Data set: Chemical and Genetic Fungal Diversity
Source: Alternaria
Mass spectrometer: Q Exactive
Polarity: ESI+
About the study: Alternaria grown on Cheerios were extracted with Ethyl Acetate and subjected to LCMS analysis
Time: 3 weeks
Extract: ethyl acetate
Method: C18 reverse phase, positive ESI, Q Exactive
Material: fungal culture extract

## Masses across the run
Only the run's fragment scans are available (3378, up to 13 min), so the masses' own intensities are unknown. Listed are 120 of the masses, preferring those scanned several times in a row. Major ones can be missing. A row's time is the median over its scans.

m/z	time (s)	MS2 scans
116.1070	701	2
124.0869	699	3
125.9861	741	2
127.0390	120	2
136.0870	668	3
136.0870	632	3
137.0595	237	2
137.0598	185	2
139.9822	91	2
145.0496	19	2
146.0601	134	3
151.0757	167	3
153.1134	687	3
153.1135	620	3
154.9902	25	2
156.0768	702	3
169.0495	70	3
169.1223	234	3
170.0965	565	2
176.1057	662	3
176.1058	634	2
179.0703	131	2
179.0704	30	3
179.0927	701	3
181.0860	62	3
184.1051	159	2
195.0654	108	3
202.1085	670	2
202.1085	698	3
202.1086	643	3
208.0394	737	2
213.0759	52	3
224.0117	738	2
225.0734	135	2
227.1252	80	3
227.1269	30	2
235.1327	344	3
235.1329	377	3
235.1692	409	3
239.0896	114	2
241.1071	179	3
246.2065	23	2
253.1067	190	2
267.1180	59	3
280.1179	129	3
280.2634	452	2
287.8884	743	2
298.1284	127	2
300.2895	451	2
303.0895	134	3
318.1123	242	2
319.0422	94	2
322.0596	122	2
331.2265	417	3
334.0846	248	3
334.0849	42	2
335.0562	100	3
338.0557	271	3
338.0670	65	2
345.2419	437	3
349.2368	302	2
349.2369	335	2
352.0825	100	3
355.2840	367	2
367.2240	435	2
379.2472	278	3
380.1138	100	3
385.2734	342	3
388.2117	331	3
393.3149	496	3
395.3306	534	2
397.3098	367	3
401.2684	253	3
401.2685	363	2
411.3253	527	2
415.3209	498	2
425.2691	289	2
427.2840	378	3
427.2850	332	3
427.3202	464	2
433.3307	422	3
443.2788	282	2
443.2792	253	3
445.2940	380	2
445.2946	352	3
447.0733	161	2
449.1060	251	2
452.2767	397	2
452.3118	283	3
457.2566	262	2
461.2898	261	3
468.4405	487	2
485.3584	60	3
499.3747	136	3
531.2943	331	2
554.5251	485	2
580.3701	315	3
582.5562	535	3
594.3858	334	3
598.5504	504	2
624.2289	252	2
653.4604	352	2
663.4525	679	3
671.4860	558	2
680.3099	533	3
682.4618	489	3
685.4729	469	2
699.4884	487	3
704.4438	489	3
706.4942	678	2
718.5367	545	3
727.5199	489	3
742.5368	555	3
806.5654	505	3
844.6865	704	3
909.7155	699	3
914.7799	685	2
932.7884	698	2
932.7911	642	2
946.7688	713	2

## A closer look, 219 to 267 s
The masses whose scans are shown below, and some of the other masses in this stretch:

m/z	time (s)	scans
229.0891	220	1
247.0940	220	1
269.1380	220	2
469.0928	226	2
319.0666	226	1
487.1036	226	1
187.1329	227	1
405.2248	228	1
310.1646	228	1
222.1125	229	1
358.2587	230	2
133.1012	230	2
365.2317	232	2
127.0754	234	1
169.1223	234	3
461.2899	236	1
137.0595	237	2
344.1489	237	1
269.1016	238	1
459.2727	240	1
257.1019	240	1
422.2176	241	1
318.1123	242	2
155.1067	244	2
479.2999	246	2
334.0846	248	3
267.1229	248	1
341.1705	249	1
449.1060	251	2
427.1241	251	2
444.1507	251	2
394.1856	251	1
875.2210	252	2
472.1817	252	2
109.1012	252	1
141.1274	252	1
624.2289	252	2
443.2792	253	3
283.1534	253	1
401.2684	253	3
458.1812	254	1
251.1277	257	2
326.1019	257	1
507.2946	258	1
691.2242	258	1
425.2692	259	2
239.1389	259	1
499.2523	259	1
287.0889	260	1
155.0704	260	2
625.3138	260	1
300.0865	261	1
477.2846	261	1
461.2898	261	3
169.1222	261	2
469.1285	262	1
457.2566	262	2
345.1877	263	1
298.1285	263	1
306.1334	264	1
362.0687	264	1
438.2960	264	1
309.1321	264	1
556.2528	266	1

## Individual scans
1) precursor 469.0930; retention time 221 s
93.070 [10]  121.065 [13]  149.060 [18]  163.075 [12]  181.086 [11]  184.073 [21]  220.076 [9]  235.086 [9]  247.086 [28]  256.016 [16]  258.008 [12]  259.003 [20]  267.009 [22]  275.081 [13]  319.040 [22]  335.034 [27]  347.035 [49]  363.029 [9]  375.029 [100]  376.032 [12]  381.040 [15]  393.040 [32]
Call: Reads as metal adduct ion. Confidence 0.60.

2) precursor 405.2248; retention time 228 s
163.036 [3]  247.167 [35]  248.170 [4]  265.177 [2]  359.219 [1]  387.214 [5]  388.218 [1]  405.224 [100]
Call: C21H34NaO6+; most likely C21H34O6 as [M+Na]+. No structure assigned. Confidence 0.89. Likely class: Prenol lipids.
Possible structures for C21H34O6 [M+Na]+ (probability):
  10% BCA 6, CC(CCC(O)C(C)(C)O)C1=CCC(C)(O)C1CC1=C(O)C(O)CCC1=O
  5% Bicycloalternarene B, CC(=CCCC(C)(O)C1CC2=C(CCC(O)C2=O)O1)CCC(O)C(C)(C)O
  4% Bicycloalternarene A, CC(C)=CCCC(C)(O)C(O)CCC(C)(O)C1CC2=C(CCC(O)C2=O)O1
  81% other
Peaks:
  163.036 C7H8NaO3+
  247.167 C14H24NaO2+
  265.177 C14H26NaO3+
  387.214 C21H32NaO5+
  405.224 C21H34NaO6+ (precursor)

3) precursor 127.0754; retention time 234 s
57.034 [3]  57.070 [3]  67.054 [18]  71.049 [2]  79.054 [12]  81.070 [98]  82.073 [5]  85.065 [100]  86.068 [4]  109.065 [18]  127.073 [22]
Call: Ion formula C7H11O2+; adduct and structure open. Confidence 1.00.
Peaks:
  67.054 C5H7+
  79.054 C6H7+
  81.070 C6H9+
  85.065 C5H9O+
  109.065 C7H9O+

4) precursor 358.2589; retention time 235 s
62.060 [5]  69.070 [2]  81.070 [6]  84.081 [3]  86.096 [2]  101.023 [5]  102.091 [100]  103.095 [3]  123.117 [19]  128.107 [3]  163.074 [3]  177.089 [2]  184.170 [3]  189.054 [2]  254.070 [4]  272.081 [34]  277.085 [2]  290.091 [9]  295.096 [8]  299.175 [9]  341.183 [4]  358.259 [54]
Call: Ion formula probably C19H36NO5+. This scan alone may not settle the call. Confidence 0.79.
Peaks:
  62.060 C2H8NO+
  81.070 C6H9+
  101.023 C4H5O3+
  102.091 C5H12NO+
  123.117 C9H15+
  358.259 C19H36NO5+ (precursor)

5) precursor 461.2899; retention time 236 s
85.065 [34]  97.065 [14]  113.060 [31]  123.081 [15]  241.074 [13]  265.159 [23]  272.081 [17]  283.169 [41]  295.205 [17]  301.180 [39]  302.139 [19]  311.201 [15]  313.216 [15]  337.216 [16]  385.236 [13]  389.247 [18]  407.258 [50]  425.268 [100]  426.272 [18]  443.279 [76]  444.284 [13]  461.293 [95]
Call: Precursor loses H2O to 443.279, 2 H2O to 425.268, 3 H2O to 407.258. By mass alone: 123.081 C8H11O+, 113.060 C6H9O2+, 97.065 C6H9O+, 85.065 C5H9O+. Formula: undetermined. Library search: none.

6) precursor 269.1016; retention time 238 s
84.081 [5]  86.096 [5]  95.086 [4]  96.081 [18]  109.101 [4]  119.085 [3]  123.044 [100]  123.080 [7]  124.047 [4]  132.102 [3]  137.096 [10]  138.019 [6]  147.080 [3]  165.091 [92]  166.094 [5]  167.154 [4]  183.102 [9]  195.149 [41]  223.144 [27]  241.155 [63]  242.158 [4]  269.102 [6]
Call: Ion formula probably C13H17O6+. Confidence 0.76.
Peaks:
  123.044 C7H7O2+
  123.080 C8H11O+
  137.096 C9H13O+
  165.091 C10H13O2+
  183.102 C10H15O3+
  269.102 C13H17O6+ (precursor)

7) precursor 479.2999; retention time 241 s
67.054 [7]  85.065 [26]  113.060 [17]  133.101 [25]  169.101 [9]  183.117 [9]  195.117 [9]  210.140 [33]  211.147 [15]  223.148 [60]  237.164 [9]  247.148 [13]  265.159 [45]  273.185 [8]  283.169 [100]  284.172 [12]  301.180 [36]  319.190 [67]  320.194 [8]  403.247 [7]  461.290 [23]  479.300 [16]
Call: C27H43O7+; most likely C27H42O7 as [M+H]+. No structure assigned. Confidence 0.99. Likely class: Steroids and steroid derivatives.
Peaks:
  67.054 C5H7+
  85.065 C5H9O+
  113.060 C6H9O2+
  133.101 C10H13+
  169.101 C13H13+
  183.117 C14H15+
  195.117 C15H15+
  210.140 C16H18+•
  211.147 C16H19+
  223.148 C17H19+
  237.164 C18H21+
  247.148 C19H19+
  273.185 C18H25O2+
  301.180 C19H25O3+
  319.190 C19H27O4+
  403.247 C24H35O5+
  461.290 C27H41O6+
  479.300 C27H43O7+ (precursor)

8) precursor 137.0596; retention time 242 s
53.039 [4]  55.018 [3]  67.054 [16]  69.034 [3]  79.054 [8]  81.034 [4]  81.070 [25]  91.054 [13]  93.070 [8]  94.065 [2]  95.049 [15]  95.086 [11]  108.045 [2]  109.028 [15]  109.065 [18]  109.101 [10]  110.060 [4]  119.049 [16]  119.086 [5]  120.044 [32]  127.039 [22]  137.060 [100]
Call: Ion formula C8H9O2+; adduct and structure open. Confidence 1.00.
Peaks:
  53.039 C4H5+
  55.018 C3H3O+
  67.054 C5H7+
  69.034 C4H5O+
  79.054 C6H7+
  81.034 C5H5O+
  81.070 C6H9+
  91.054 C7H7+
  93.070 C7H9+
  95.049 C6H7O+
  109.028 C6H5O2+
  109.065 C7H9O+
  119.049 C8H7O+
  137.060 C8H9O2+ (precursor)

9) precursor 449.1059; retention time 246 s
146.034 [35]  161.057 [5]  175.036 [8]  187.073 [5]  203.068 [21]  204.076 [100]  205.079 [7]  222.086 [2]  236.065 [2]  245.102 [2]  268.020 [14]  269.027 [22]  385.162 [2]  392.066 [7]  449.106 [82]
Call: C20H26NaO6S2+; most likely C20H26O6S2 as [M+Na]+. No structure assigned. Confidence 0.73.
Peaks:
  146.034 C7H7NaO2+•
  161.057 C8H10NaO2+
  175.036 C8H8NaO3+
  187.073 C10H12NaO2+
  203.068 C10H12NaO3+
  204.076 C10H13NaO3+•
  268.020 C10H13NaO3S2+•
  269.027 C10H14NaO3S2+
  449.106 C20H26NaO6S2+ (precursor)

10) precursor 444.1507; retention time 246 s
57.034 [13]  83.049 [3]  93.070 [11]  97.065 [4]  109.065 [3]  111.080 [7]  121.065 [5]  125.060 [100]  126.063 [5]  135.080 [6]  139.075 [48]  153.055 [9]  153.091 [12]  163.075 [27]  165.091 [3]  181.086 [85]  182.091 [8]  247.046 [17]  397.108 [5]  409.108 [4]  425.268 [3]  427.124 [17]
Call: Appears at about the same time as scan 9, and together they fit one molecule, C20H26O6S2, as [M+Na]+ there and [M+NH4]+ here. The ion is then C20H30NO6S2+.
Peaks:
  57.034 C3H5O+
  93.070 C7H9+
  97.065 C6H9O+
  111.080 C7H11O+
  121.065 C8H9O+
  125.060 C7H9O2+
  135.080 C9H11O+
  139.075 C8H11O2+
  153.055 C8H9O3+
  153.091 C9H13O2+
  163.075 C10H11O2+
  181.086 C10H13O3+
  247.046 C10H15O3S2+
  427.124 C20H27O6S2+

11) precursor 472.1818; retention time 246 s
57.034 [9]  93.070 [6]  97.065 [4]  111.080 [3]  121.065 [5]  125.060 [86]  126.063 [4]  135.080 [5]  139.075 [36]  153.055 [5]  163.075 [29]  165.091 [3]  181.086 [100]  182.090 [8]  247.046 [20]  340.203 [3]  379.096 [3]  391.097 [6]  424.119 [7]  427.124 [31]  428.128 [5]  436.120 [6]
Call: Precursor loses C2H7N to 427.124. By mass alone: 139.075 C8H11O2+, 125.060 C7H9O2+, 93.070 C7H9+, 57.034 C3H5O+. Formula: undetermined. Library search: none.

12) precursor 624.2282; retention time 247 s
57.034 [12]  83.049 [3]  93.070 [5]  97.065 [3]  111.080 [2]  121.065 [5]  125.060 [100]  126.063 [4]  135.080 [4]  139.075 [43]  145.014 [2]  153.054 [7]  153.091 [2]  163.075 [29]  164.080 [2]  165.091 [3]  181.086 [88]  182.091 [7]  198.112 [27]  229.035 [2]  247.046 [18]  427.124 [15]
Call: Candidate ion formulas, none certain: C29H38NO14+, score 0.86. Top candidate: [M+NH4]+ of C29H34O14. If C29H38NO14+: fragment formulas: 427.124 C19H23O11+, 247.046 C9H11O8+, 198.112 C10H16NO3+, 181.086 C10H13O3+, 163.075 C10H11O2+, 153.054 C8H9O3+, 139.075 C8H11O2+, 135.080 C9H11O+, 125.060 C7H9O2+, 121.065 C8H9O+, 93.070 C7H9+, 57.034 C3H5O+. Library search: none.

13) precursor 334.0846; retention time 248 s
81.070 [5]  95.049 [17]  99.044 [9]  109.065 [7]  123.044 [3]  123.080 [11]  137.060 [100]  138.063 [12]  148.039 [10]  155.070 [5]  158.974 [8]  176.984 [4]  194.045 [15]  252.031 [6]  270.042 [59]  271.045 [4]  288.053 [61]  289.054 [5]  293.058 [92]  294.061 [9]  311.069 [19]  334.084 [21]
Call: By mass alone: 155.070 C8H11O3+, 137.060 C8H9O2+, 123.080 C8H11O+, 109.065 C7H9O+, 99.044 C5H7O2+, 95.049 C6H7O+. Formula: undetermined. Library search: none.

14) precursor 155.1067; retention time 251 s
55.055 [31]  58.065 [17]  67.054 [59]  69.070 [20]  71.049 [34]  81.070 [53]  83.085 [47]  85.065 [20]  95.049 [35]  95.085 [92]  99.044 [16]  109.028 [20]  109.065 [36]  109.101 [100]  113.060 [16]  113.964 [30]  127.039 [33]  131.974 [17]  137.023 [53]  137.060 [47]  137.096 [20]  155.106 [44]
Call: C9H15O2+; most likely C9H14O2 as [M+H]+. No structure assigned. Confidence 0.80.
Peaks:
  55.055 C4H7+
  67.054 C5H7+
  69.070 C5H9+
  71.049 C4H7O+
  81.070 C6H9+
  83.085 C6H11+
  85.065 C5H9O+
  95.049 C6H7O+
  95.085 C7H11+
  99.044 C5H7O2+
  109.065 C7H9O+
  109.101 C8H13+
  113.060 C6H9O2+
  137.096 C9H13O+
  155.106 C9H15O2+ (precursor)

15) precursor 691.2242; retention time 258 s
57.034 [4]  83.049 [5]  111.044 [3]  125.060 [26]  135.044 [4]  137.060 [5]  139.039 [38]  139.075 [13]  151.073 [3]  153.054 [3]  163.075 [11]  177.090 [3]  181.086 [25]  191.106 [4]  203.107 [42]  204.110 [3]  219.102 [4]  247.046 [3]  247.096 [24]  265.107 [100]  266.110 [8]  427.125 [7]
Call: By mass alone: 139.039 C7H7O3+, 125.060 C7H9O2+, 83.049 C5H7O+. Candidate ion formulas, none certain: C34H35N4O12+, score 0.17. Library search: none.

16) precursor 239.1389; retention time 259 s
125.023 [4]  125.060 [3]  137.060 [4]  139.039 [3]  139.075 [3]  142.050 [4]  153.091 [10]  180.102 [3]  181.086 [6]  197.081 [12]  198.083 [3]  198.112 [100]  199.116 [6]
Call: Ion formula probably C12H19N2O3+. Confidence 0.87.
Peaks:
  125.023 C6H5O3+
  142.050 C6H8NO3+
  153.091 C9H13O2+
  181.086 C10H13O3+
  198.112 C10H16NO3+

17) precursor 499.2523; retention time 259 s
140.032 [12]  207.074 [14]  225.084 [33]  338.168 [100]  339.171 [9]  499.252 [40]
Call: Ion formula probably C24H36N4NaO6+. Confidence 0.54.
Peaks:
  140.032 C4H7NNaO3+
  207.074 C8H12N2NaO3+
  225.084 C8H14N2NaO4+
  338.168 C14H25N3NaO5+
  499.252 C24H36N4NaO6+ (precursor)

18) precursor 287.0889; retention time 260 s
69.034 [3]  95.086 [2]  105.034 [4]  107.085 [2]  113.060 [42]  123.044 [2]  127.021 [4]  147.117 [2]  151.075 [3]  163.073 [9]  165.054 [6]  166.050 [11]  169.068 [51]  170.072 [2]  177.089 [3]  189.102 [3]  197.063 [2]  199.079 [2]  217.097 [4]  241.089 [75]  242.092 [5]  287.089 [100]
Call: Ion formula probably C14H16NaO5+. This scan alone may not settle the call.

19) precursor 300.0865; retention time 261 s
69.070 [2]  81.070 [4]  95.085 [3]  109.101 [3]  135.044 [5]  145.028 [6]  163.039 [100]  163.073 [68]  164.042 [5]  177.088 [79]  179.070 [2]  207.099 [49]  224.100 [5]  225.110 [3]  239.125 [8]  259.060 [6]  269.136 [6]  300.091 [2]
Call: Ion formula probably C16H14NO5+. Another ion of the same compound would help confirm this. Much of the strong signal is not assigned to this ion.

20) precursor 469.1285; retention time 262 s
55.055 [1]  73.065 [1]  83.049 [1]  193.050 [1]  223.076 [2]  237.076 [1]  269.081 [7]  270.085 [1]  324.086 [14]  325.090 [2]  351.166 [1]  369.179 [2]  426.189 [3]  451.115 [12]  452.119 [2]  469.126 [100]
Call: By mass alone: 73.065 C4H9O+. Candidate ion formulas, none certain: C20H25N2O9S+, score 0.12. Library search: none.

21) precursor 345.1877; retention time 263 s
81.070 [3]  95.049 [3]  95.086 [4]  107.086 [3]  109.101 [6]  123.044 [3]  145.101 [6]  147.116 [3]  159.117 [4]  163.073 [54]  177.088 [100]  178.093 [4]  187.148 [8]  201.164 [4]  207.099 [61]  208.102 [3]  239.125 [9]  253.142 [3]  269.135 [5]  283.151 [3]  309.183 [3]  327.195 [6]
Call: Ion formula probably C13H25N6O5+. Another ion of the same compound would help confirm this. Confidence 0.86.
Peaks:
  109.101 C8H13+
  163.073 C6H7N6+
  177.088 C7H9N6+
  239.125 C9H15N6O2+
  269.135 C10H17N6O3+

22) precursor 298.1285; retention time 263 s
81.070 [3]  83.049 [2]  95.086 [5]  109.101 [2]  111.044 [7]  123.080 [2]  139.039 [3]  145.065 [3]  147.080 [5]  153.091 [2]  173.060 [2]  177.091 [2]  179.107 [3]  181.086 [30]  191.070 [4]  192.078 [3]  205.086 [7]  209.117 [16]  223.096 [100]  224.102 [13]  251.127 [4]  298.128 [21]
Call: Ion formula probably C14H20NO6+. Confidence 0.81.
Peaks:
  95.086 C7H11+
  111.044 C6H7O2+
  147.080 C10H11O+
  181.086 C10H13O3+
  191.070 C11H11O3+
  205.086 C12H13O3+
  209.117 C12H17O3+
  223.096 C12H15O4+
  298.128 C14H20NO6+ (precursor)

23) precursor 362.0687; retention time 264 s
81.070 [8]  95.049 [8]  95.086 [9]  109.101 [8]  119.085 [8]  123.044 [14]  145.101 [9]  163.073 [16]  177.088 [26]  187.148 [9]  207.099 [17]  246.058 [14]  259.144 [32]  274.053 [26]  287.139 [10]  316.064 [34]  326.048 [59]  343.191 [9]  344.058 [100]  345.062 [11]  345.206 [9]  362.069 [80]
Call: Likely iron adduct ion: FeC16H20NO5+. Confidence 0.55.

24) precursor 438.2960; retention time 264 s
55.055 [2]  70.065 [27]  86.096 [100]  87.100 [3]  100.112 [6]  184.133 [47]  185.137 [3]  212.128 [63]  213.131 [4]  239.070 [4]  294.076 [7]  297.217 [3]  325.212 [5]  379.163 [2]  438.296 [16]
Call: C23H40N3O5+; most likely C23H39N3O5 as [M+H]+. No structure assigned. Confidence 0.82. Likely class: Peptidomimetics.
Peaks:
  70.065 C4H8N+
  86.096 C5H12N+
  100.112 C6H14N+
  184.133 C10H18NO2+
  212.128 C11H18NO3+
  325.212 C17H29N2O4+
  438.296 C23H40N3O5+ (precursor)

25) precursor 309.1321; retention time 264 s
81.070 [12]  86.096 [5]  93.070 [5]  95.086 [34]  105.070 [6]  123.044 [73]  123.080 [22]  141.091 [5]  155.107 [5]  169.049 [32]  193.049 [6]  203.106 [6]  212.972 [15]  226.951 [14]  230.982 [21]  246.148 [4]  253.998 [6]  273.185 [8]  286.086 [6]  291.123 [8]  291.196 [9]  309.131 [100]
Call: Ion formula probably C16H21O6+. This scan alone may not settle the call. Confidence 0.71.
Possible structures for C16H20O6 [M+H]+ (probability):
  27% 11-Hydroxycurvularin, CC1CCCC(O)CC(=O)c2c(O)cc(O)cc2CC(=O)O1
  3% Sumalactone D, CC(O)C1CCCCC(=O)c2c(O)cc(O)cc2CC(=O)O1
  70% other
Peaks:
  81.070 C6H9+
  93.070 C7H9+
  95.086 C7H11+
  105.070 C8H9+
  123.044 C7H7O2+
  123.080 C8H11O+
  141.091 C8H13O2+
  155.107 C9H15O2+
  169.049 C8H9O4+
  193.049 C10H9O4+
  203.106 C13H15O2+
  291.123 C16H19O5+
  309.131 C16H21O6+ (precursor)

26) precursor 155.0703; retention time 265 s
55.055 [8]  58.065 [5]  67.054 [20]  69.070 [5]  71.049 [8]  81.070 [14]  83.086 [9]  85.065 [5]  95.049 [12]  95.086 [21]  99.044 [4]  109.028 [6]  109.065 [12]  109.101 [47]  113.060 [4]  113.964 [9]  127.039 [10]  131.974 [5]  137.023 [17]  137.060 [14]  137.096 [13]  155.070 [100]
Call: Ion formula C8H11O3+; adduct and structure open. Confidence 0.99.
Peaks:
  55.055 C4H7+
  67.054 C5H7+
  69.070 C5H9+
  71.049 C4H7O+
  81.070 C6H9+
  83.086 C6H11+
  85.065 C5H9O+
  95.049 C6H7O+
  99.044 C5H7O2+
  109.028 C6H5O2+
  109.065 C7H9O+
  113.060 C6H9O2+
  127.039 C6H7O3+
  137.060 C8H9O2+
  155.070 C8H11O3+ (precursor)

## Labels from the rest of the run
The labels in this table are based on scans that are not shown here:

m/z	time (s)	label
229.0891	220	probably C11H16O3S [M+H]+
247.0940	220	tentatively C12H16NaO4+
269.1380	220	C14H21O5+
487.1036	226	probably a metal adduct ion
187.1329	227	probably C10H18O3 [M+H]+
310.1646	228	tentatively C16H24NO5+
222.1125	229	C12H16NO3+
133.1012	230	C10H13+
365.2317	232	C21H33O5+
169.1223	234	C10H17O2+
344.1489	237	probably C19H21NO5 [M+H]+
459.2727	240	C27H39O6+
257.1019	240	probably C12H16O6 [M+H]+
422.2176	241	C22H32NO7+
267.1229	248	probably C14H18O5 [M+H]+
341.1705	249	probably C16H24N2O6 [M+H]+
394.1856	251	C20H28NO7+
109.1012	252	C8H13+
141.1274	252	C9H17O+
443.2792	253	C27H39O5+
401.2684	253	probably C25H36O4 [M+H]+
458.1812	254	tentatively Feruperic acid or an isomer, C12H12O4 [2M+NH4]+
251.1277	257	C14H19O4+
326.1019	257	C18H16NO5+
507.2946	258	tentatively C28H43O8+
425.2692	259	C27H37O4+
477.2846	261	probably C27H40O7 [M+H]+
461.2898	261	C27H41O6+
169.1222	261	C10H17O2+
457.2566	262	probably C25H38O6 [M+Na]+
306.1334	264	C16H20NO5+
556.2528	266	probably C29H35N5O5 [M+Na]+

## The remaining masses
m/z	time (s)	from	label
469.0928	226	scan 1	probably a metal adduct ion
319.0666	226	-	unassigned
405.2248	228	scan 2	probably C21H34O6 [M+Na]+
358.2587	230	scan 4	tentatively C19H36NO5+
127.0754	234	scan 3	C7H11O2+
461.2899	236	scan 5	unassigned
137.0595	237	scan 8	C8H9O2+
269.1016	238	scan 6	tentatively C13H17O6+
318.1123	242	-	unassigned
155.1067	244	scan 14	probably C9H14O2 [M+H]+
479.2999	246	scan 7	probably C27H42O7 [M+H]+
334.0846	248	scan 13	unassigned
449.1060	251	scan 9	probably C20H26O6S2 [M+Na]+
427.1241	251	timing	probably [M+H]+ of the molecule that gives 449.1060 (C20H26O6S2)
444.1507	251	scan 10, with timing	probably [M+NH4]+ of the molecule that gives 449.1060 (C20H26O6S2)
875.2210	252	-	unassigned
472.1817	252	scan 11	unassigned
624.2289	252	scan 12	unassigned
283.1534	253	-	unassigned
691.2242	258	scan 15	unassigned
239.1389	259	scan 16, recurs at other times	tentatively C12H19N2O3+ (perhaps background, or a peak's tail)
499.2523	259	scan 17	tentatively C24H36N4NaO6+
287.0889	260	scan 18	tentatively C14H16NaO5+
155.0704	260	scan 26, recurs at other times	C8H11O3+ (perhaps background, or a peak's tail)
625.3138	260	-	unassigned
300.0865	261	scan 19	tentatively C16H14NO5+ (the spectrum may be mixed)
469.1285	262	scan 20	unassigned
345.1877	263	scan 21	tentatively C13H25N6O5+
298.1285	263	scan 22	tentatively C14H20NO6+
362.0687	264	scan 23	probably an iron adduct ion
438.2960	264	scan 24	probably C23H39N3O5 [M+H]+
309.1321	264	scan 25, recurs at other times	tentatively C16H21O6+ (perhaps background, or a peak's tail)

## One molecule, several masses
- At 251 s, 3 masses probably come from one molecule, C20H26O6S2: 449.1060 [M+Na]+, 427.1241 [M+H]+ and 444.1507 [M+NH4]+.